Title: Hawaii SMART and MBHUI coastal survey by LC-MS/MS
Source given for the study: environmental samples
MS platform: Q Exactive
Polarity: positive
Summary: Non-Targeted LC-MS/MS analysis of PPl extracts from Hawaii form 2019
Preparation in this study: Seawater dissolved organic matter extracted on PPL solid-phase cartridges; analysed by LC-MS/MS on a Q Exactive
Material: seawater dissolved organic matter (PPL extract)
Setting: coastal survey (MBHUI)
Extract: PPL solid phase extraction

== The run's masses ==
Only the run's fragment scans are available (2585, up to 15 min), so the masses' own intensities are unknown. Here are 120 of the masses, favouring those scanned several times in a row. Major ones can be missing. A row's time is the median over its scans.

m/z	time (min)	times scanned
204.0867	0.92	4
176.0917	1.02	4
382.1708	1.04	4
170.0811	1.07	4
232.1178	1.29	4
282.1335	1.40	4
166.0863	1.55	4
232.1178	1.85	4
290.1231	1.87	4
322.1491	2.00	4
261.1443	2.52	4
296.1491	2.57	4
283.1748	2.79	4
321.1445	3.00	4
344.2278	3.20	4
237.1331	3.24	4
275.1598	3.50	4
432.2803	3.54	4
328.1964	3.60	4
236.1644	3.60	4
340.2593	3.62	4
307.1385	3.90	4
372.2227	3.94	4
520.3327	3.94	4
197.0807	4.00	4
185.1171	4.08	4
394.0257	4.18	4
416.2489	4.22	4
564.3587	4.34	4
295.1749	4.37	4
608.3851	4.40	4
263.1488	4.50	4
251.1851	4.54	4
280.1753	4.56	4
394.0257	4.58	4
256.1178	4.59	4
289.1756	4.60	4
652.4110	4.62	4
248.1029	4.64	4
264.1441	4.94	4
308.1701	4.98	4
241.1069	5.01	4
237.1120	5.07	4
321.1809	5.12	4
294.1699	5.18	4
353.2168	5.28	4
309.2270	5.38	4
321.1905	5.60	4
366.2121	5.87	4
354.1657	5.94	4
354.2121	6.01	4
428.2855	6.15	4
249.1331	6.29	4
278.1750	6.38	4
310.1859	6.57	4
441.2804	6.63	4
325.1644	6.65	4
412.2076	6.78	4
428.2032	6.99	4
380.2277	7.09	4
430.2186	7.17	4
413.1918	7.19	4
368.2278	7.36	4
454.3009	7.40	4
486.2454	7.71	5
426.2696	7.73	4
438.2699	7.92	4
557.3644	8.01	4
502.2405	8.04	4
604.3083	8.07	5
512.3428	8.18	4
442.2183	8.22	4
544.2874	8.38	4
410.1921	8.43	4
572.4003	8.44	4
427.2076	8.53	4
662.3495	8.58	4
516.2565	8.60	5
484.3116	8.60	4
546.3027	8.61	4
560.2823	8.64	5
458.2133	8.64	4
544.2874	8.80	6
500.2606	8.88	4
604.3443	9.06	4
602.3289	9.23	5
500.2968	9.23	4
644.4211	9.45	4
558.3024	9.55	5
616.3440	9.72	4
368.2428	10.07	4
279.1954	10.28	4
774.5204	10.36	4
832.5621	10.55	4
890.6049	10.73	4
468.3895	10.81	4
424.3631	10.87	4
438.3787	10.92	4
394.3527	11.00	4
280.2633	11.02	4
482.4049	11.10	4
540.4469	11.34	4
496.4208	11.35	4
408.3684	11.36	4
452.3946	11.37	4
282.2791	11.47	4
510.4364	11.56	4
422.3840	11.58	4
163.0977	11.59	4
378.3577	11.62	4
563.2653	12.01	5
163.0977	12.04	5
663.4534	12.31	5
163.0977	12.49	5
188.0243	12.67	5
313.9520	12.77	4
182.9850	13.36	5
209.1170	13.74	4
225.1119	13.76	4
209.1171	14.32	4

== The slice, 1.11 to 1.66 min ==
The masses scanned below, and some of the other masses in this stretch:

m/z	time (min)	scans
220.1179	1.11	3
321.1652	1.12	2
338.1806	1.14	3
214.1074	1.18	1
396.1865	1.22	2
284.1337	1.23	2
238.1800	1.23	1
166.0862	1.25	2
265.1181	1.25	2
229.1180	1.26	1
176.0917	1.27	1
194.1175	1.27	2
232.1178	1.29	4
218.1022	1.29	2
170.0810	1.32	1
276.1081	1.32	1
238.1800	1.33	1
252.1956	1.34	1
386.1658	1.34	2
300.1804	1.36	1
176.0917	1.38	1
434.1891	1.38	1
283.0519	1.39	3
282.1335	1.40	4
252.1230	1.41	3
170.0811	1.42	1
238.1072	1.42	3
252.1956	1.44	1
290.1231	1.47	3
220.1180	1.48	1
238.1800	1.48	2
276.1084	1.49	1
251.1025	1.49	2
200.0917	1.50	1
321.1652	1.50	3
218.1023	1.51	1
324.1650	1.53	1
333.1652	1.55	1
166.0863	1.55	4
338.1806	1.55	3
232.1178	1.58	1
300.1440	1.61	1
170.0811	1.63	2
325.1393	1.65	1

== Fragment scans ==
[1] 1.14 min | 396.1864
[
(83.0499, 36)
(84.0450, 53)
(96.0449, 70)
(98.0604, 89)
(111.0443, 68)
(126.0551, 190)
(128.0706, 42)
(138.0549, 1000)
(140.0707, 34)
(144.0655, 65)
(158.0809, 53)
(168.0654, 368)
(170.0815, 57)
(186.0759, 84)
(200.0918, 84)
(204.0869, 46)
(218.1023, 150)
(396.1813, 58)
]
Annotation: Peaks explained: 218.1023 C9H16NO5+, 200.0918 C9H14NO4+, 168.0654 C8H10NO3+, 138.0549 C7H8NO2+, 126.0551 C6H8NO2+, 98.0604 C5H8NO+. [M+H]+ of C16H29NO10; a weak lead is COC1OC(C)C(OC2OC(CO)C(O)C(OC)C2NC(C)=O)C(O)C1O or something close to it. Confidence 0.51.

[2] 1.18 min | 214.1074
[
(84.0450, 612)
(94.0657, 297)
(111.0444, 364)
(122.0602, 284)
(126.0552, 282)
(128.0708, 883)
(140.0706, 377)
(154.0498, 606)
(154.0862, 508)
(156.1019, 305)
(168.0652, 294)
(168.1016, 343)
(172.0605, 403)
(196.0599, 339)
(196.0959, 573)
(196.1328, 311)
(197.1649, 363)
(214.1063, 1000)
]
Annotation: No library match. No confident formula. Neutral losses: C3H6 to 172.0605, CH2O2 to 168.1016, C2H6O to 168.0652, C2H4O2 to 154.0862. By mass alone: 140.0706 C7H10NO2+, 128.0708 C6H10NO2+, 111.0444 C6H7O2+, 94.0657 C6H8N+, 84.0450 C4H6NO+.

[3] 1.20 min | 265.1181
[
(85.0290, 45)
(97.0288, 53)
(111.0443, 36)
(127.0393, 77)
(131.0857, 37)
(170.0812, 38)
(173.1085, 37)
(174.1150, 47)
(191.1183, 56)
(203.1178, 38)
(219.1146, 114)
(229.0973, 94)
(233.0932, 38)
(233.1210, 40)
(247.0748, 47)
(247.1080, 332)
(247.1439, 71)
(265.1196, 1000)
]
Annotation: Peaks explained: 247.1080 C13H15N2O3+, 229.0973 C13H13N2O2+, 191.1183 C11H15N2O+, 127.0393 C6H7O3+, 97.0288 C5H5O2+, 85.0290 C4H5O2+. C13H17N2O4+; most likely C13H16N2O4 as [M+H]+. No structure assigned. Confidence 0.71.
Ranked candidates for C13H16N2O4 [M+H]+: Phenylacetylglutamine, NC(=O)CCC(NC(=O)Cc1ccccc1)C(=O)O: 0.29 | O=C(NC(C(=O)O)c1ccccc1)C1CC(O)CN1: 0.03 | not listed: 0.68

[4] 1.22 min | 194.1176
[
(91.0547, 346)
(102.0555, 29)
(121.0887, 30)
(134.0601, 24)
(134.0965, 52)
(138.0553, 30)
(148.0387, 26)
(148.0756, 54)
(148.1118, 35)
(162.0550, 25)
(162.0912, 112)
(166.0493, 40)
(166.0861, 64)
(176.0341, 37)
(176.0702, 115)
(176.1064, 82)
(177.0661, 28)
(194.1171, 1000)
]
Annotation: Fragment formulas: 166.0861 C9H12NO2+, 162.0912 C10H12NO+, 148.0756 C9H10NO+, 91.0547 C7H7+. C11H16NO2+; most likely C11H15NO2 as [M+H]+. No structure assigned. Confidence 0.90.

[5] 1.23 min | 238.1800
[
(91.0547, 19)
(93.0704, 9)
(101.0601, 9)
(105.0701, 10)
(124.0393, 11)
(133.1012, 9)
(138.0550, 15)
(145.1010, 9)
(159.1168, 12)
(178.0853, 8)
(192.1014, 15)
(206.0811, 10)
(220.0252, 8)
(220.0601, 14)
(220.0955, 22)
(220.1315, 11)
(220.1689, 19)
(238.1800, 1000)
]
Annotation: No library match. No confident formula. By mass alone: 138.0550 C7H8NO2+, 124.0393 C6H6NO2+, 105.0701 C8H9+, 101.0601 C5H9O2+, 91.0547 C7H7+.

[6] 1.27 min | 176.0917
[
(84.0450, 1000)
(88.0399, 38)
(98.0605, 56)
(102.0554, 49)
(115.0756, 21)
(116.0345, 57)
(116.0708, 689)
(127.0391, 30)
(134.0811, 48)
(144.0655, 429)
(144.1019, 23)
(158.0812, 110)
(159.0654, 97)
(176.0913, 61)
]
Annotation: Assigned ions: 144.0655 C6H10NO3+, 116.0708 C5H10NO2+, 84.0450 C4H6NO+. [M+H]+ of C7H13NO4; best candidate, uncertain: dimethyl 2-aminopentanedioate, COC(=O)CCC(N)C(=O)OC. Confidence 0.70. Class: Carboxylic acids and derivatives.
Ranked candidates for C7H13NO4 [M+H]+: dimethyl 2-aminopentanedioate, COC(=O)CCC(N)C(=O)OC: 0.70 | not listed: 0.30

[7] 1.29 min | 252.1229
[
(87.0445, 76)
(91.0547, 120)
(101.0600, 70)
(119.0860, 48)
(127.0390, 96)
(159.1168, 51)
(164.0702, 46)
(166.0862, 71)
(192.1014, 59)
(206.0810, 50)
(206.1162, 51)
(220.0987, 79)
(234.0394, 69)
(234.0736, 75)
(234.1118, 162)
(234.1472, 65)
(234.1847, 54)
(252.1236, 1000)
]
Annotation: Fragment formulas: 127.0390 C6H7O3+, 91.0547 C7H7+. The ion is C13H18NO4+. Confidence 0.97.

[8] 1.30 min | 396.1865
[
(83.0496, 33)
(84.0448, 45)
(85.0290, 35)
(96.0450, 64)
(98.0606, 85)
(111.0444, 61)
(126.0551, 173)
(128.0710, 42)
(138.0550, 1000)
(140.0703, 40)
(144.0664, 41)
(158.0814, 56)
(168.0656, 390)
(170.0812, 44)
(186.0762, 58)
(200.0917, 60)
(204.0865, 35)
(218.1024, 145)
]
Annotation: Fragments: 168.0656 C8H10NO3+, 138.0550 C7H8NO2+, 126.0551 C6H8NO2+. [M+H]+ of C16H29NO10; a weak lead is COC1OC(C)C(OC2OC(CO)C(O)C(OC)C2NC(C)=O)C(O)C1O or something close to it. Confidence 0.51. Class: Organooxygen compounds.

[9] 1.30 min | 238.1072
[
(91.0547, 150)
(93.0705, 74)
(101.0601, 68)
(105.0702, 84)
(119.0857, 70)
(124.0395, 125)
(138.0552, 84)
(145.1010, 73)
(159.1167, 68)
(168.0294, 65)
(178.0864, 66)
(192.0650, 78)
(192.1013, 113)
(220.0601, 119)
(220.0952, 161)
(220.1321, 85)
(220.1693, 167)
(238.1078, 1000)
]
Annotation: Assigned ions: 138.0552 C7H8NO2+, 124.0395 C6H6NO2+, 91.0547 C7H7+. C12H16NO4+; most likely C12H15NO4 as [M+H]+. No structure assigned. Confidence 0.82.

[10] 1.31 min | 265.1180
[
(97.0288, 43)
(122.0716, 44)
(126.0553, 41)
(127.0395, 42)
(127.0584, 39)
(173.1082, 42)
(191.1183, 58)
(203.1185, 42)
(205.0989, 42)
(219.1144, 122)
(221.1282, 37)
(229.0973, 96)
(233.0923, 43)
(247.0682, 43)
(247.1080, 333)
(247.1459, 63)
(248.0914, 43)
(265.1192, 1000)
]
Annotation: Assigned product ions: 247.1080 C13H15N2O3+, 219.1144 C12H15N2O2+. C13H17N2O4+; most likely C13H16N2O4 as [M+H]+. No structure assigned. Confidence 0.74.
Ranked candidates for C13H16N2O4 [M+H]+: Phenylacetylglutamine, NC(=O)CCC(NC(=O)Cc1ccccc1)C(=O)O: 0.29 | not listed: 0.71

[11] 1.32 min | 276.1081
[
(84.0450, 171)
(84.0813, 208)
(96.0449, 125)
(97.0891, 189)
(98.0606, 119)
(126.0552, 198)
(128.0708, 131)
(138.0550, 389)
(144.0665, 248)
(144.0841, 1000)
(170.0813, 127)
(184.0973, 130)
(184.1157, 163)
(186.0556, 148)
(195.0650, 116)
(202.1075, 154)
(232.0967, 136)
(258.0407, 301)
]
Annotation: Best ion formula, uncertain: C11H18NO7+. A better scan would help confirm this. Confidence 0.86.

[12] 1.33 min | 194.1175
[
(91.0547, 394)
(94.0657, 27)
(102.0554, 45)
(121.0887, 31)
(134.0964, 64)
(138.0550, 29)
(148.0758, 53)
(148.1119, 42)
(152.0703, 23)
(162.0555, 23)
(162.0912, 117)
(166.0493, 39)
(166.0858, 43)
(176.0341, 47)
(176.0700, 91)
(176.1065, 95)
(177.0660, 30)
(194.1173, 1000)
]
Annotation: Peaks explained: 162.0912 C10H12NO+, 134.0964 C9H12N+, 91.0547 C7H7+. C11H16NO2+; most likely C11H15NO2 as [M+H]+. No structure assigned. Confidence 0.90.

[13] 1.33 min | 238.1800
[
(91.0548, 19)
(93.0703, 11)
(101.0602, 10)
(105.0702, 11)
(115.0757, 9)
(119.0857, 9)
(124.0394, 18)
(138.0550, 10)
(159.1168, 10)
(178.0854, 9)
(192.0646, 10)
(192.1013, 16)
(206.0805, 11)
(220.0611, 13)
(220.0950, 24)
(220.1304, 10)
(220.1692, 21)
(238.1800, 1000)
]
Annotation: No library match. No confident formula. Neutral losses: H2O to 220.1692. By mass alone: 124.0394 C6H6NO2+, 105.0702 C8H9+, 101.0602 C5H9O2+, 93.0703 C7H9+, 91.0548 C7H7+.

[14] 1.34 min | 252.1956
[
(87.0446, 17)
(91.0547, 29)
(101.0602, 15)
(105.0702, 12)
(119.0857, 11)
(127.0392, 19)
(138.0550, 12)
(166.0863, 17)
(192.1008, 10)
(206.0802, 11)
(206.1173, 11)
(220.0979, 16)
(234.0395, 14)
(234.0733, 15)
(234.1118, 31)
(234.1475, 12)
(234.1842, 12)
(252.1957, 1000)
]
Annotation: Fragment formulas: 166.0863 C9H12NO2+, 91.0547 C7H7+, 87.0446 C4H7O2+. The ion is C15H26NO2+.

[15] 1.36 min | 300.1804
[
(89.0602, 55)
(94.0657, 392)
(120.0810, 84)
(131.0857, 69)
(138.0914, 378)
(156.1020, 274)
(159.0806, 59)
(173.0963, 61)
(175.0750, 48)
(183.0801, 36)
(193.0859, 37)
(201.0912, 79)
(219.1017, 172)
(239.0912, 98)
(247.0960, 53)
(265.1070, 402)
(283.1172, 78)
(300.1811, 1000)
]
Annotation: Assigned product ions: 219.1017 C13H15O3+, 201.0912 C13H13O2+, 156.1020 C8H14NO2+, 138.0914 C8H12NO+, 120.0810 C8H10N+, 94.0657 C6H8N+. The ion is C15H26NO5+. Confidence 1.00.

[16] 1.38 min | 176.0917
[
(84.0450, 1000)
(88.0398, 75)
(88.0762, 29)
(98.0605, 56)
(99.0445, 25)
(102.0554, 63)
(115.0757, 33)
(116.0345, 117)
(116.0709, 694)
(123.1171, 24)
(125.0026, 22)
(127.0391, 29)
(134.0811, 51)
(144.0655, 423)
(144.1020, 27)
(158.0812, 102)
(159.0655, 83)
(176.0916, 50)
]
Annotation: Fragment formulas: 144.0655 C6H10NO3+, 116.0709 C5H10NO2+, 84.0450 C4H6NO+. [M+H]+ of C7H13NO4; best candidate, uncertain: dimethyl 2-aminopentanedioate, COC(=O)CCC(N)C(=O)OC. Confidence 0.69.
Ranked candidates for C7H13NO4 [M+H]+: dimethyl 2-aminopentanedioate, COC(=O)CCC(N)C(=O)OC: 0.69 | not listed: 0.31

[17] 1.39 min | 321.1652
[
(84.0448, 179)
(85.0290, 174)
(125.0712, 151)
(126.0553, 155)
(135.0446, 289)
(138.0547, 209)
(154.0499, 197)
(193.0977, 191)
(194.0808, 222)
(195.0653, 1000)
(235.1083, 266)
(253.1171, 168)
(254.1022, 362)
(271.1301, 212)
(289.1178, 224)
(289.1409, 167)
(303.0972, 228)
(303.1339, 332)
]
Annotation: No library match. No confident formula. Neutral losses: CH4O to 289.1409. By mass alone: 126.0553 C6H8NO2+, 125.0712 C6H9N2O+, 85.0290 C4H5O2+, 84.0448 C4H6NO+.

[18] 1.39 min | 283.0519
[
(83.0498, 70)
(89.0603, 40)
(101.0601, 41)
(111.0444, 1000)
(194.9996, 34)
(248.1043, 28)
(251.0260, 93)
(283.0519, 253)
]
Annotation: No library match. Candidate ion formulas, none certain: C17H12ClO2+, score 0.64; C16H12O3P+, score 0.13. Assuming C17H12ClO2+: assigned ions: 251.0260 C16H8ClO+, 111.0444 C6H7O2+.

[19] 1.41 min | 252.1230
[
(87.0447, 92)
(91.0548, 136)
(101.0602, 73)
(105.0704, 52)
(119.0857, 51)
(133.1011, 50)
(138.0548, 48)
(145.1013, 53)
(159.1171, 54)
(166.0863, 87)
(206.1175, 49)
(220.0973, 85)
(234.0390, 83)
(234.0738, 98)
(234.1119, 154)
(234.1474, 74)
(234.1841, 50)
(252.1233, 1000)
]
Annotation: Peaks explained: 220.0973 C12H14NO3+, 166.0863 C9H12NO2+, 159.1171 C12H15+, 101.0602 C5H9O2+, 91.0548 C7H7+, 87.0447 C4H7O2+. The ion is C13H18NO4+. Confidence 0.90.

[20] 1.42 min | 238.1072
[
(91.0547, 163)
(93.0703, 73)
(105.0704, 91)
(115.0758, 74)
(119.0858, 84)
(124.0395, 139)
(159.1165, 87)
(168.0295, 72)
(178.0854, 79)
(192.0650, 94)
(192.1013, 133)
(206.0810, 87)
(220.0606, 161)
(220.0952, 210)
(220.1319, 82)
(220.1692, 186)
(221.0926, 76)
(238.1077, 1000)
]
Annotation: C12H16NO4+; most likely C12H15NO4 as [M+H]+. No structure assigned.

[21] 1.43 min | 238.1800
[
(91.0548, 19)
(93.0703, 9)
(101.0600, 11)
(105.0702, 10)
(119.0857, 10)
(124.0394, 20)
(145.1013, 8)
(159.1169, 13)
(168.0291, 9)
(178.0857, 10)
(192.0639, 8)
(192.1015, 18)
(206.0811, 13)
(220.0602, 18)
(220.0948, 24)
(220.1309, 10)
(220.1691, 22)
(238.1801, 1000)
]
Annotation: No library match. No confident formula. Neutral losses: H2O to 220.1691. By mass alone: 124.0394 C6H6NO2+, 119.0857 C9H11+, 105.0702 C8H9+, 101.0600 C5H9O2+, 91.0548 C7H7+.

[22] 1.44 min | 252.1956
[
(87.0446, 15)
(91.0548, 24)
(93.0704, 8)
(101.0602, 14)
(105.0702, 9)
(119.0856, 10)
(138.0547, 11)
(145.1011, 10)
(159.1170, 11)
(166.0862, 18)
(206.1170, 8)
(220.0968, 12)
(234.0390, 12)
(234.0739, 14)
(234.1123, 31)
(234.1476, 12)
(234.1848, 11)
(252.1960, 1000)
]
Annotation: Assigned ions: 166.0862 C9H12NO2+, 91.0548 C7H7+, 87.0446 C4H7O2+. The ion is C15H26NO2+.

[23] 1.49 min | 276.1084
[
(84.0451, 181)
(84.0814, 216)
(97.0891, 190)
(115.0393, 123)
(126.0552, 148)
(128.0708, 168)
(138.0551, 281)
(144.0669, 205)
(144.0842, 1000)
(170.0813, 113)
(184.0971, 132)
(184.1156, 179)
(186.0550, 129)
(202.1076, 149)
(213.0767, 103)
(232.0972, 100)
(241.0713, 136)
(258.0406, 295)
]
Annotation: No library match. Candidate ion formulas, none certain: C12H22NO2S2+, score 0.27. Neutral losses: H2O + NH3 to 241.0713, C5H8O4 to 144.0669. By mass alone: 138.0551 C7H8NO2+, 128.0708 C6H10NO2+, 126.0552 C6H8NO2+, 84.0814 C5H10N+, 84.0451 C4H6NO+.

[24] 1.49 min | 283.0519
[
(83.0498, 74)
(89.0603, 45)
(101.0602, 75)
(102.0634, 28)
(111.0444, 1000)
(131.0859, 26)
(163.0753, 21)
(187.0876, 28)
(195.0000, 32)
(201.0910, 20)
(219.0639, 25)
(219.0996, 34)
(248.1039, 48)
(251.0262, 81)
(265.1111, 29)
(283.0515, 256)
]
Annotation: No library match. Candidate ion formulas, none certain: C17H12ClO2+, score 0.89. Assuming C17H12ClO2+: fragment formulas: 251.0262 C16H8ClO+, 111.0444 C6H7O2+, 83.0498 C5H7O+.

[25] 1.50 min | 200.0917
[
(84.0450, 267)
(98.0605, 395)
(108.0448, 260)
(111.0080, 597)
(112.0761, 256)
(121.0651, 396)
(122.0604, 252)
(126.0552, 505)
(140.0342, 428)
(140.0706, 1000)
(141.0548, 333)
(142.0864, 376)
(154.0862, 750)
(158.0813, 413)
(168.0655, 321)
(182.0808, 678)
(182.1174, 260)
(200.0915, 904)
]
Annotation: Assigned product ions: 154.0862 C8H12NO2+, 140.0706 C7H10NO2+. C9H14NO4+; most likely C9H13NO4 as [M+H]+. No structure assigned. Confidence 0.83.

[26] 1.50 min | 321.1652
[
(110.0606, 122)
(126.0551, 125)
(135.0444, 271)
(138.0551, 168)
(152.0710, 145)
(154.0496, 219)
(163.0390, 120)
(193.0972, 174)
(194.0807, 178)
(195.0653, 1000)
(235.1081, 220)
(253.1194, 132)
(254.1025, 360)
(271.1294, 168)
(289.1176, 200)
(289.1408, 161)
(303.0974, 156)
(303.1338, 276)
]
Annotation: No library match. No confident formula. Neutral losses: CH4O to 289.1408. By mass alone: 152.0710 C8H10NO2+, 138.0551 C7H8NO2+, 126.0551 C6H8NO2+, 110.0606 C6H8NO+.

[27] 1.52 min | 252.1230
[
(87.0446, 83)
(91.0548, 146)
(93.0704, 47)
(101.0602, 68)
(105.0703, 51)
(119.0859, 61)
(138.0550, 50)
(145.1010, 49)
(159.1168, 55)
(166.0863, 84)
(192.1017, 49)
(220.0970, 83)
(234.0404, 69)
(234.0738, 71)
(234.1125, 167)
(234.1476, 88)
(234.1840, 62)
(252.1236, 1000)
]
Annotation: Fragment formulas: 234.1125 C13H16NO3+, 220.0970 C12H14NO3+, 166.0863 C9H12NO2+, 101.0602 C5H9O2+, 91.0548 C7H7+, 87.0446 C4H7O2+. C13H18NO4+; most likely C13H17NO4 as [M+H]+. No structure assigned. Confidence 0.86.

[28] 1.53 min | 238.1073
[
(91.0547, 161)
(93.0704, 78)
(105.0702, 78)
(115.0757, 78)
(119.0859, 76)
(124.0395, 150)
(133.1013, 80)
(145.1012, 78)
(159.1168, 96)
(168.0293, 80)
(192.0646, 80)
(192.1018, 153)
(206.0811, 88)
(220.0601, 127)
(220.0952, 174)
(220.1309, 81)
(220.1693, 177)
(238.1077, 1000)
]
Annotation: Peaks explained: 192.1018 C11H14NO2+, 124.0395 C6H6NO2+, 91.0547 C7H7+. C12H16NO4+; most likely C12H15NO4 as [M+H]+. No structure assigned. Confidence 0.82.

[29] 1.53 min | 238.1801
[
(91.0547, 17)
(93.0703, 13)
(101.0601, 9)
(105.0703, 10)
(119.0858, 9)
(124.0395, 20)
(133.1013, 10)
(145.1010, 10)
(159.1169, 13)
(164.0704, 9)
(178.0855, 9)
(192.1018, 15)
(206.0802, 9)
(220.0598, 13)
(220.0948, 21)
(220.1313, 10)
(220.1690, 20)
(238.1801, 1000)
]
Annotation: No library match. No confident formula. By mass alone: 133.1013 C10H13+, 124.0395 C6H6NO2+, 105.0703 C8H9+, 93.0703 C7H9+, 91.0547 C7H7+.

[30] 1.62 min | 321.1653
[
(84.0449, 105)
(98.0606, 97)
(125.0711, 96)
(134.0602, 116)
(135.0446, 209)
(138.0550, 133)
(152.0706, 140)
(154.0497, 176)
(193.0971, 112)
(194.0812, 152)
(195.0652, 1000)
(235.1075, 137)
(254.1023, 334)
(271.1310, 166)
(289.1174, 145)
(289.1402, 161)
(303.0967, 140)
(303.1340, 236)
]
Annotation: Best ion formula, uncertain: C13H25N2O7+. This spectrum alone may not be enough to confirm it. Confidence 0.54.

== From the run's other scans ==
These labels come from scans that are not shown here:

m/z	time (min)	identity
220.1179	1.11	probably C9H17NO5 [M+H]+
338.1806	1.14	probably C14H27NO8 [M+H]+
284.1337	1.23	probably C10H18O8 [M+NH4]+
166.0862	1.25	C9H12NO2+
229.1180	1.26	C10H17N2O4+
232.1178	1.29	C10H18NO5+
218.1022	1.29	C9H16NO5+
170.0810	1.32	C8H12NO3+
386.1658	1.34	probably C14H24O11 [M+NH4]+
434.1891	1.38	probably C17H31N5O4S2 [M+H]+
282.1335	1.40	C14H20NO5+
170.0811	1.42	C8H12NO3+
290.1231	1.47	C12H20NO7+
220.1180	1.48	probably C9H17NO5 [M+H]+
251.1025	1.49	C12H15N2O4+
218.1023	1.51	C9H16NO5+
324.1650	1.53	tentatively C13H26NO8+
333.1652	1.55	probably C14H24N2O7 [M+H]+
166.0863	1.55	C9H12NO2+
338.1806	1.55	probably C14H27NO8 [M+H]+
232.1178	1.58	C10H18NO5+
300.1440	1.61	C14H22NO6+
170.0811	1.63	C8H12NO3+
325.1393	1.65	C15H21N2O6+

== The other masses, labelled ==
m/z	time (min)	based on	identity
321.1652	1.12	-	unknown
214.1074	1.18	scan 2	unknown
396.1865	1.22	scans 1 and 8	tentatively COC1OC(C)C(OC2OC(CO)C(O)C(OC)C2NC(C)=O)C(O)C1O or an isomer, C16H29NO10 [M+H]+
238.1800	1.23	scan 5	unknown
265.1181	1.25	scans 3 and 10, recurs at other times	probably C13H16N2O4 [M+H]+ (perhaps background, or a peak's tail)
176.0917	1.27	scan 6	tentatively dimethyl 2-aminopentanedioate, C7H13NO4 [M+H]+
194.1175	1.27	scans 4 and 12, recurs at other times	probably C11H15NO2 [M+H]+ (perhaps background, or a peak's tail)
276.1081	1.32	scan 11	tentatively C11H18NO7+
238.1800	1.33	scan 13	unknown
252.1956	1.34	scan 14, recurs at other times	probably C15H26NO2+ (perhaps background, or a peak's tail)
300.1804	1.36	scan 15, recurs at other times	C15H26NO5+ (perhaps background, or a peak's tail)
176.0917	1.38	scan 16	tentatively dimethyl 2-aminopentanedioate, C7H13NO4 [M+H]+
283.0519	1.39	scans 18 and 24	unknown
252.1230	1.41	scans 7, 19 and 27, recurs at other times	probably C13H17NO4 [M+H]+ (perhaps background, or a peak's tail)
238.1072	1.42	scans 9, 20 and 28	probably C12H15NO4 [M+H]+
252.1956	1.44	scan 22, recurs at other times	probably C15H26NO2+ (perhaps background, or a peak's tail)
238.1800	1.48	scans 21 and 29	unknown
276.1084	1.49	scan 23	unknown
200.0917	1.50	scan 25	probably C9H13NO4 [M+H]+
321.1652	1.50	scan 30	tentatively C13H25N2O7+